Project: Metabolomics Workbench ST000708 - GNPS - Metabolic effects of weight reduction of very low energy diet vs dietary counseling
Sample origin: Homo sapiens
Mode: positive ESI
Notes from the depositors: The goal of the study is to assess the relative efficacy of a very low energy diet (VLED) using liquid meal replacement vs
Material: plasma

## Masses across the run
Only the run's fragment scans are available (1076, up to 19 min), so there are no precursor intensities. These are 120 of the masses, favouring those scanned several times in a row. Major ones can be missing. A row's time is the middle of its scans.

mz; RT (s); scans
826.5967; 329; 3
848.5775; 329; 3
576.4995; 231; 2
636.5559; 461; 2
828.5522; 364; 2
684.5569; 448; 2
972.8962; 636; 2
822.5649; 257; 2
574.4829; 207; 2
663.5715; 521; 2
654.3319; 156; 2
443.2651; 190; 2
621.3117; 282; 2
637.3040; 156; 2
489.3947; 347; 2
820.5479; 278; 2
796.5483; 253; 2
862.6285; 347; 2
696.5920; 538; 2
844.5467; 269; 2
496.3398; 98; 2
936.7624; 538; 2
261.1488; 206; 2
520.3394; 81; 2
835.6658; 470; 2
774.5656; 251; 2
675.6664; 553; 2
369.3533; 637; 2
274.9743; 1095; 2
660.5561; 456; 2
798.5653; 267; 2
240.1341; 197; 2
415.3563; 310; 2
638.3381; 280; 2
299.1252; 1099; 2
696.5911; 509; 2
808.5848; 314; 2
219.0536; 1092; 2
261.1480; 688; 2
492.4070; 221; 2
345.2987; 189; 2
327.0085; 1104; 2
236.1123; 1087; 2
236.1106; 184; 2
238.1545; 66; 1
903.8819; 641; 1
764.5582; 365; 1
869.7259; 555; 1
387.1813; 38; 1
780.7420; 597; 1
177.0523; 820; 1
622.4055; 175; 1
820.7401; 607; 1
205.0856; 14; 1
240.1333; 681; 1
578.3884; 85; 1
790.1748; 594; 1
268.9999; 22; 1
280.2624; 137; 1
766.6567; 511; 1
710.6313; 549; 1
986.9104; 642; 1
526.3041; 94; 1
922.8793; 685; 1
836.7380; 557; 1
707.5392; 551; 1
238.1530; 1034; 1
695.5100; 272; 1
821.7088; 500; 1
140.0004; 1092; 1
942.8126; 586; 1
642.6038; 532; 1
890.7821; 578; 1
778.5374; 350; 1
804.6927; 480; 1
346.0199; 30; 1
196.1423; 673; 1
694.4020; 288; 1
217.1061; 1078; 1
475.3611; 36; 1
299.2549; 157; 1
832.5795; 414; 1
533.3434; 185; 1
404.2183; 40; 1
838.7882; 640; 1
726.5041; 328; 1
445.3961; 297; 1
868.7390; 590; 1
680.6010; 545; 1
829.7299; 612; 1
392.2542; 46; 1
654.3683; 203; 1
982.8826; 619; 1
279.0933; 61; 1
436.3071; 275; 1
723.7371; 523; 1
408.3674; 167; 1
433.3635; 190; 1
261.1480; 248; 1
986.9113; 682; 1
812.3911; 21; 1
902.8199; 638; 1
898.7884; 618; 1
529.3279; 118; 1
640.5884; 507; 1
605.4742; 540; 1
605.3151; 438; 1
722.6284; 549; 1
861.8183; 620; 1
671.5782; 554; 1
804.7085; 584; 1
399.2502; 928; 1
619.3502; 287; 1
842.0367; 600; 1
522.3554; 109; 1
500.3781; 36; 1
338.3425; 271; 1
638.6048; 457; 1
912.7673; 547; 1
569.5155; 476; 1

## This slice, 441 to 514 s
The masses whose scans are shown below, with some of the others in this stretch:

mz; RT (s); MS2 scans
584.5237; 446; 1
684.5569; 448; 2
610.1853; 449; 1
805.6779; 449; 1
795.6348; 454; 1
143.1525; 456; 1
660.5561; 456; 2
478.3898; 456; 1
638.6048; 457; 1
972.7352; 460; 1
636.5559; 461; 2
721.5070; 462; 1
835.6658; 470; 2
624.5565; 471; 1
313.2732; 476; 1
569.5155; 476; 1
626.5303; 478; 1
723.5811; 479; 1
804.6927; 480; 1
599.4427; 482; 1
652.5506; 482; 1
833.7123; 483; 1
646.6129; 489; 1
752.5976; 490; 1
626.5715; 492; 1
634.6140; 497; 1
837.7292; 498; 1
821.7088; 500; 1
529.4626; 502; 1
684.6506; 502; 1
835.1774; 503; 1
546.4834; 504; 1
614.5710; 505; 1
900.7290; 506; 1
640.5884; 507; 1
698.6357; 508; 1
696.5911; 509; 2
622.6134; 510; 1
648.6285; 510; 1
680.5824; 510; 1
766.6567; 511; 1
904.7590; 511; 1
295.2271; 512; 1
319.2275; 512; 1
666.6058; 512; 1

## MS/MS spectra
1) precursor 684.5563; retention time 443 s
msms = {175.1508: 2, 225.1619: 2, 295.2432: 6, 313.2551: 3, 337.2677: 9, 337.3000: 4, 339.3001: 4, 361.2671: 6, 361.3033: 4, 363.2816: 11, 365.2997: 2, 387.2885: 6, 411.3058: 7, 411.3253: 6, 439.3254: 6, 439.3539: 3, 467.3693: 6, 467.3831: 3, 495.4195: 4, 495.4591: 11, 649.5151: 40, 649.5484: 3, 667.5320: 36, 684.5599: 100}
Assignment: Ion formula probably C43H74NO5+.
Assigned peaks: 225.1619: C17H21+; 295.2432: C22H31+; 387.2885: C25H39O3+; 411.3253: C28H43O2+; 439.3254: C25H45NO5+•; 439.3539: C30H47O2+; 467.3693: C28H51O5+; 467.3831: C32H51O2+; 495.4195: C34H55O2+; 649.5151: C43H69O4+ (loss of H2O + NH3); 667.5320: C43H71O5+ (loss of NH3); 684.5599: precursor

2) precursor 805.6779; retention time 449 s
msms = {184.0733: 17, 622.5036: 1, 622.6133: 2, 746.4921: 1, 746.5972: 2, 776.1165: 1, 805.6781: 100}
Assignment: Tentatively the lipid SM 40:0;O3 (C45H93N2O7P, [M+H]+). This scan alone may not settle the call.
Assigned peaks: 184.0733: C5H15NO4P+; 622.6133: C40H80NO3+; 805.6781: precursor

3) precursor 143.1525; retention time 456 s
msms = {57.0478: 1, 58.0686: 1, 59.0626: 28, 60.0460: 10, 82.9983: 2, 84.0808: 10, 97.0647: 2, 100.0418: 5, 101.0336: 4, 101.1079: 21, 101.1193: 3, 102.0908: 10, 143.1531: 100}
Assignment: Ion C8H19N2+, likely [M+H]+ of C8H18N2; structure open.

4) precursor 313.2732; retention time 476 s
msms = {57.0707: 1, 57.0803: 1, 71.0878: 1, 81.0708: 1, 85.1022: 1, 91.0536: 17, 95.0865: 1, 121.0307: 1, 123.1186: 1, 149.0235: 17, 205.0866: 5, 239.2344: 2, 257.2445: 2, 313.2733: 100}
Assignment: The ion is C19H37O3+.

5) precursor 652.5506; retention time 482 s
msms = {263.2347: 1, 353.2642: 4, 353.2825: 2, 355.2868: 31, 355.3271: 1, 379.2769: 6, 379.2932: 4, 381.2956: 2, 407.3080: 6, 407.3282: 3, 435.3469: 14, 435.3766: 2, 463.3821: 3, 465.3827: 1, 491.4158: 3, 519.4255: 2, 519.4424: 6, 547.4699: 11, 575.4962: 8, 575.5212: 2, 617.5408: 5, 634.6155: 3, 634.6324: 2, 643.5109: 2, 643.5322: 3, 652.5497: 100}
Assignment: Ion formula probably C39H74NO6+.
Assigned peaks: 263.2347: C18H31O+; 353.2825: C25H37O+; 355.2868: C24H37NO+•; 435.3469: C27H47O4+; 547.4699: C35H63O4+; 575.5212: C34H71O6+ (loss of C5H3N); 652.5497: precursor

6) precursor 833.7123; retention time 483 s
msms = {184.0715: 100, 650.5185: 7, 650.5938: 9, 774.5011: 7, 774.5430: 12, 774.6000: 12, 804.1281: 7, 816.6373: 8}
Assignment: Ion C47H98N2O7P+, likely [M+H]+ of C47H97N2O7P; structure open. This scan alone may not settle the call.
Assigned peaks: 184.0715: C5H15NO4P+

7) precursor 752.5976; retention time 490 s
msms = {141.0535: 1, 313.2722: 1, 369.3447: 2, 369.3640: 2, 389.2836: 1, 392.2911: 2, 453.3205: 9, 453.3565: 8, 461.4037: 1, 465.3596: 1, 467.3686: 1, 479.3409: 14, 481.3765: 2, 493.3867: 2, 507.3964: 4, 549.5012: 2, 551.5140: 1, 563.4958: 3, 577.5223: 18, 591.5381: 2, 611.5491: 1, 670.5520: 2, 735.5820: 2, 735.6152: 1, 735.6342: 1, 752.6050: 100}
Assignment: Ion formula probably C44H82NO8+.
Assigned peaks: 141.0535: C7H9O3+; 313.2722: C19H37O3+; 389.2836: C28H37O+; 453.3205: C26H45O6+; 453.3565: C27H49O5+; 465.3596: C28H49O5+; 467.3686: C28H51O5+; 493.3867: C30H53O5+; 670.5520: C43H74O5+•; 752.6050: precursor

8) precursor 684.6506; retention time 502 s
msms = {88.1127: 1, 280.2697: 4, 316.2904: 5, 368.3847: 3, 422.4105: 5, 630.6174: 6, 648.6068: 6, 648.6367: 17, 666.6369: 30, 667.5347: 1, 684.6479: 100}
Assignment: Ion C42H86NO5+, likely [M+H]+ of C42H85NO5; structure open.
Assigned peaks: 88.1127: C5H14N+; 368.3847: C24H50NO+; 630.6174: C42H80NO2+ (loss of 3 H2O); 666.6369: C42H84NO4+ (loss of H2O); 684.6479: precursor

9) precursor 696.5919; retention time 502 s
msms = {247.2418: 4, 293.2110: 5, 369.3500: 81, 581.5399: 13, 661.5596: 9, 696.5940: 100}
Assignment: Ion C45H78NO4+, likely [M+NH4]+ of C45H74O4; structure open.
Assigned peaks: 247.2418: C18H31+; 293.2110: C18H29O3+; 369.3500: C27H45+; 696.5940: precursor

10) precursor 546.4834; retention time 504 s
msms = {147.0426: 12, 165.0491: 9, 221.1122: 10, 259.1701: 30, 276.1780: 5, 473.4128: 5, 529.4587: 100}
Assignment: Tentatively CCCCCCCCCCCCCCCCCCOC(=O)C=Cc1cc(C(C)(C)C)c(O)c(C(C)(C)C)c1 or a related isomer (C35H60O3, [M+NH4]+).
Assigned peaks: 147.0426: C9H7O2+; 259.1701: C17H23O2+; 529.4587: C35H61O3+ (loss of NH3)

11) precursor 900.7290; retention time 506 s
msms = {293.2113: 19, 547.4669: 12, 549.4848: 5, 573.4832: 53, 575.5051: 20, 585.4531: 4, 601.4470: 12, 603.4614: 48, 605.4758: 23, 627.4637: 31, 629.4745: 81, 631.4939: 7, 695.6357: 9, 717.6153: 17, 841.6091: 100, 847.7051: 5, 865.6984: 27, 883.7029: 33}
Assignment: Ion formula probably C55H98NO8+. This scan alone may not settle the call.
Assigned peaks: 293.2113: C18H29O3+; 547.4669: C35H63O4+; 549.4848: C35H65O4+; 573.4832: C37H65O4+; 585.4531: C37H61O5+; 601.4470: C37H61O6+; 603.4614: C37H63O6+; 605.4758: C37H65O6+; 627.4637: C39H63O6+; 629.4745: C39H65O6+; 631.4939: C39H67O6+; 695.6357: C47H83O3+; 847.7051: C52H95O8+ (loss of C3H3N); 883.7029: C55H95O8+ (loss of NH3)

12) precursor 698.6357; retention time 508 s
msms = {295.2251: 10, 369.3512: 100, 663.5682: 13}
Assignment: Ranked ion formulas (unconfirmed): C42H84NO6+ 0.33.

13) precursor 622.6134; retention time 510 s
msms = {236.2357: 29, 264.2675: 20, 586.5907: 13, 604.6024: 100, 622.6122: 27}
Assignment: Tentatively the lipid Cer 40:1;O2 (C40H79NO3, [M+H]+).
Assigned peaks: 236.2357: C16H30N+; 264.2675: C18H34N+; 586.5907: C40H76NO+ (loss of 2 H2O); 604.6024: C40H78NO2+ (loss of H2O); 622.6122: precursor

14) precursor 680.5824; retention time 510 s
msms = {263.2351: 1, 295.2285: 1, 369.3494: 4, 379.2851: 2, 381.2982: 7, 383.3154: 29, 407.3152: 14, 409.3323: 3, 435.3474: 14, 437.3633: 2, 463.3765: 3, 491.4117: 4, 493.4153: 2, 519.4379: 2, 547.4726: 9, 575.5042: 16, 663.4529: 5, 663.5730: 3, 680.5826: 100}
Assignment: The ion is C41H78NO6+.
Assigned peaks: 263.2351: C18H31O+; 369.3494: C27H45+; 379.2851: C23H39O4+; 381.2982: C23H41O4+; 383.3154: C23H43O4+; 407.3152: C25H43O4+; 409.3323: C25H45O4+; 435.3474: C27H47O4+; 437.3633: C27H49O4+; 463.3765: C29H51O4+; 491.4117: C31H55O4+; 519.4379: C33H59O4+; 547.4726: C35H63O4+; 680.5826: precursor

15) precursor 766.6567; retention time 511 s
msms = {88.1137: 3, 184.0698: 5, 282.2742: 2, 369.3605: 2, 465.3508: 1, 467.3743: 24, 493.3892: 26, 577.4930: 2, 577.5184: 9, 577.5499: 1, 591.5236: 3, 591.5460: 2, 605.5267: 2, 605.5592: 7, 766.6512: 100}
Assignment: Ion formula probably C46H88NO7+.
Assigned peaks: 467.3743: C28H51O5+; 493.3892: C30H53O5+; 577.5184: C37H69O4+; 577.5499: C38H73O3+; 591.5236: C37H69NO4+•; 605.5592: C43H73O+; 766.6512: precursor

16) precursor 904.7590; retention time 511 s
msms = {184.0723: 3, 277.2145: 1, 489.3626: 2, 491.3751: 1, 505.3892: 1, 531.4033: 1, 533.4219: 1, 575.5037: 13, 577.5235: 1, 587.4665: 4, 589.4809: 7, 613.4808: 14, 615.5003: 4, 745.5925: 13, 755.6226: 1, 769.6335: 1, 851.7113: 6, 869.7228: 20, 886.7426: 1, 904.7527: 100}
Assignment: Ion C55H102NO8+, likely [M+NH4]+ of C55H98O8; structure open.
Assigned peaks: 277.2145: C18H29O2+; 505.3892: C31H53O5+; 531.4033: C33H55O5+; 533.4219: C33H57O5+; 575.5037: C37H67O4+; 587.4665: C37H63O5+; 589.4809: C37H65O5+; 615.5003: C39H67O5+; 745.5925: C46H81O7+; 851.7113: C55H95O6+ (loss of 2 H2O + NH3); 869.7228: C55H97O7+ (loss of H2O + NH3); 886.7426: C55H100NO7+ (loss of H2O); 904.7527: precursor

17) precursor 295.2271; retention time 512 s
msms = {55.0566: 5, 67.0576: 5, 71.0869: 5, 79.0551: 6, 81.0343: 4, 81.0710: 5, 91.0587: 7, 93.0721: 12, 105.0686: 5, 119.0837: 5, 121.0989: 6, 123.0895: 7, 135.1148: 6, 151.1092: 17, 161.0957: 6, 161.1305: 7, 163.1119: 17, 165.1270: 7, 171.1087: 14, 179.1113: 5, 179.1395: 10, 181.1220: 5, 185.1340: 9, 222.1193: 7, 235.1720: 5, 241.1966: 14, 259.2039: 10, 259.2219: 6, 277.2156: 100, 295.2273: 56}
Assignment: Ion C18H31O3+, likely [M+H]+ of C18H30O3; structure open.
Assigned peaks: 79.0551: C6H7+; 81.0343: C5H5O+; 105.0686: C8H9+; 161.0957: C11H13O+; 163.1119: C11H15O+; 165.1270: C11H17O+; 181.1220: C11H17O2+; 259.2039: C18H27O+ (loss of 2 H2O); 277.2156: C18H29O2+ (loss of H2O); 295.2273: precursor

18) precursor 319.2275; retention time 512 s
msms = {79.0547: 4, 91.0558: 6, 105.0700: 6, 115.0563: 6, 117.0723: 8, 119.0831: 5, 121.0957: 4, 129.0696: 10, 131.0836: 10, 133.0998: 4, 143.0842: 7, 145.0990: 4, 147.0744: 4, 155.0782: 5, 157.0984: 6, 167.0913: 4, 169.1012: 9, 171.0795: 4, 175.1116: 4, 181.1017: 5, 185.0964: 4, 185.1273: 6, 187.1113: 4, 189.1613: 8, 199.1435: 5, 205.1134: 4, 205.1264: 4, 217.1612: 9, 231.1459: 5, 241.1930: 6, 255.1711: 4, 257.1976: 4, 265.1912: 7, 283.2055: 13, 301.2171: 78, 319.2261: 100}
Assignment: The ion is C20H31O3+. This scan alone may not settle the call.
Assigned peaks: 79.0547: C6H7+; 105.0700: C8H9+; 129.0696: C10H9+; 133.0998: C10H13+; 143.0842: C11H11+; 169.1012: C13H13+; 171.0795: C12H11O+; 175.1116: C12H15O+; 187.1113: C13H15O+; 241.1930: C18H25+ (loss of C2H6O3); 283.2055: C20H27O+ (loss of 2 H2O); 301.2171: C20H29O2+ (loss of H2O); 319.2261: precursor

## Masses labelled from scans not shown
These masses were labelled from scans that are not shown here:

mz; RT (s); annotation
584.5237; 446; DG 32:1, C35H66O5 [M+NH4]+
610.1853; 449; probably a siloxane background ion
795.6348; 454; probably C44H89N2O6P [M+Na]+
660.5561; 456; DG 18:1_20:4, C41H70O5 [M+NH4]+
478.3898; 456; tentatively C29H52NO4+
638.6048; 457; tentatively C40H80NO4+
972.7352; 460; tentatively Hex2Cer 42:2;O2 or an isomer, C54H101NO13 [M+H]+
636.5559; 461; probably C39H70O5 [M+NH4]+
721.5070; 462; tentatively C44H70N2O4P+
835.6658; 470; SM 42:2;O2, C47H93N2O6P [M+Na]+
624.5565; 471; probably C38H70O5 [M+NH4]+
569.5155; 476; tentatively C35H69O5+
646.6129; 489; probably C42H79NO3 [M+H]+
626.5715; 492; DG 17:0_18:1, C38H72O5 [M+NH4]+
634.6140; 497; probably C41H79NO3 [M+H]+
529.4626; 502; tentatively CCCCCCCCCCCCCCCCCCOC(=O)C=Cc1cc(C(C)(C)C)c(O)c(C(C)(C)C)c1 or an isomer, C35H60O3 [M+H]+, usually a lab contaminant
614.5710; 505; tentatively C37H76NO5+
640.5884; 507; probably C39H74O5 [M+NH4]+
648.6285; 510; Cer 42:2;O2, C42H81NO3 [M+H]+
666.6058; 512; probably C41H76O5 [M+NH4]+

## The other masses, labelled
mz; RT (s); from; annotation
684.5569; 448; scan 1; tentatively C43H74NO5+
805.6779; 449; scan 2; tentatively SM 40:0;O3, C45H93N2O7P [M+H]+
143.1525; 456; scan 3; probably C8H18N2 [M+H]+
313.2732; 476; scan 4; probably C19H37O3+
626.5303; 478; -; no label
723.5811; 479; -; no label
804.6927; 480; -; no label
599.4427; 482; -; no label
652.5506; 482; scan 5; tentatively C39H74NO6+
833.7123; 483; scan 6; probably C47H97N2O7P [M+H]+
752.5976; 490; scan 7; tentatively C44H82NO8+
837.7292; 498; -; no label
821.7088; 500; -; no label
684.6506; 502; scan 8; probably C42H85NO5 [M+H]+
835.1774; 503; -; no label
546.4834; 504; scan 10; tentatively CCCCCCCCCCCCCCCCCCOC(=O)C=Cc1cc(C(C)(C)C)c(O)c(C(C)(C)C)c1 or an isomer, C35H60O3 [M+NH4]+, usually a lab contaminant
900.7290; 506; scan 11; tentatively C55H98NO8+
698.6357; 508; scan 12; no label
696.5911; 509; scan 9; probably C45H74O4 [M+NH4]+
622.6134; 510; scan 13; tentatively Cer 40:1;O2, C40H79NO3 [M+H]+
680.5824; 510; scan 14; C41H78NO6+
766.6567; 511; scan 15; tentatively C46H88NO7+
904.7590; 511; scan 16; probably C55H98O8 [M+NH4]+
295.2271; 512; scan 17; probably C18H30O3 [M+H]+
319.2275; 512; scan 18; probably C20H31O3+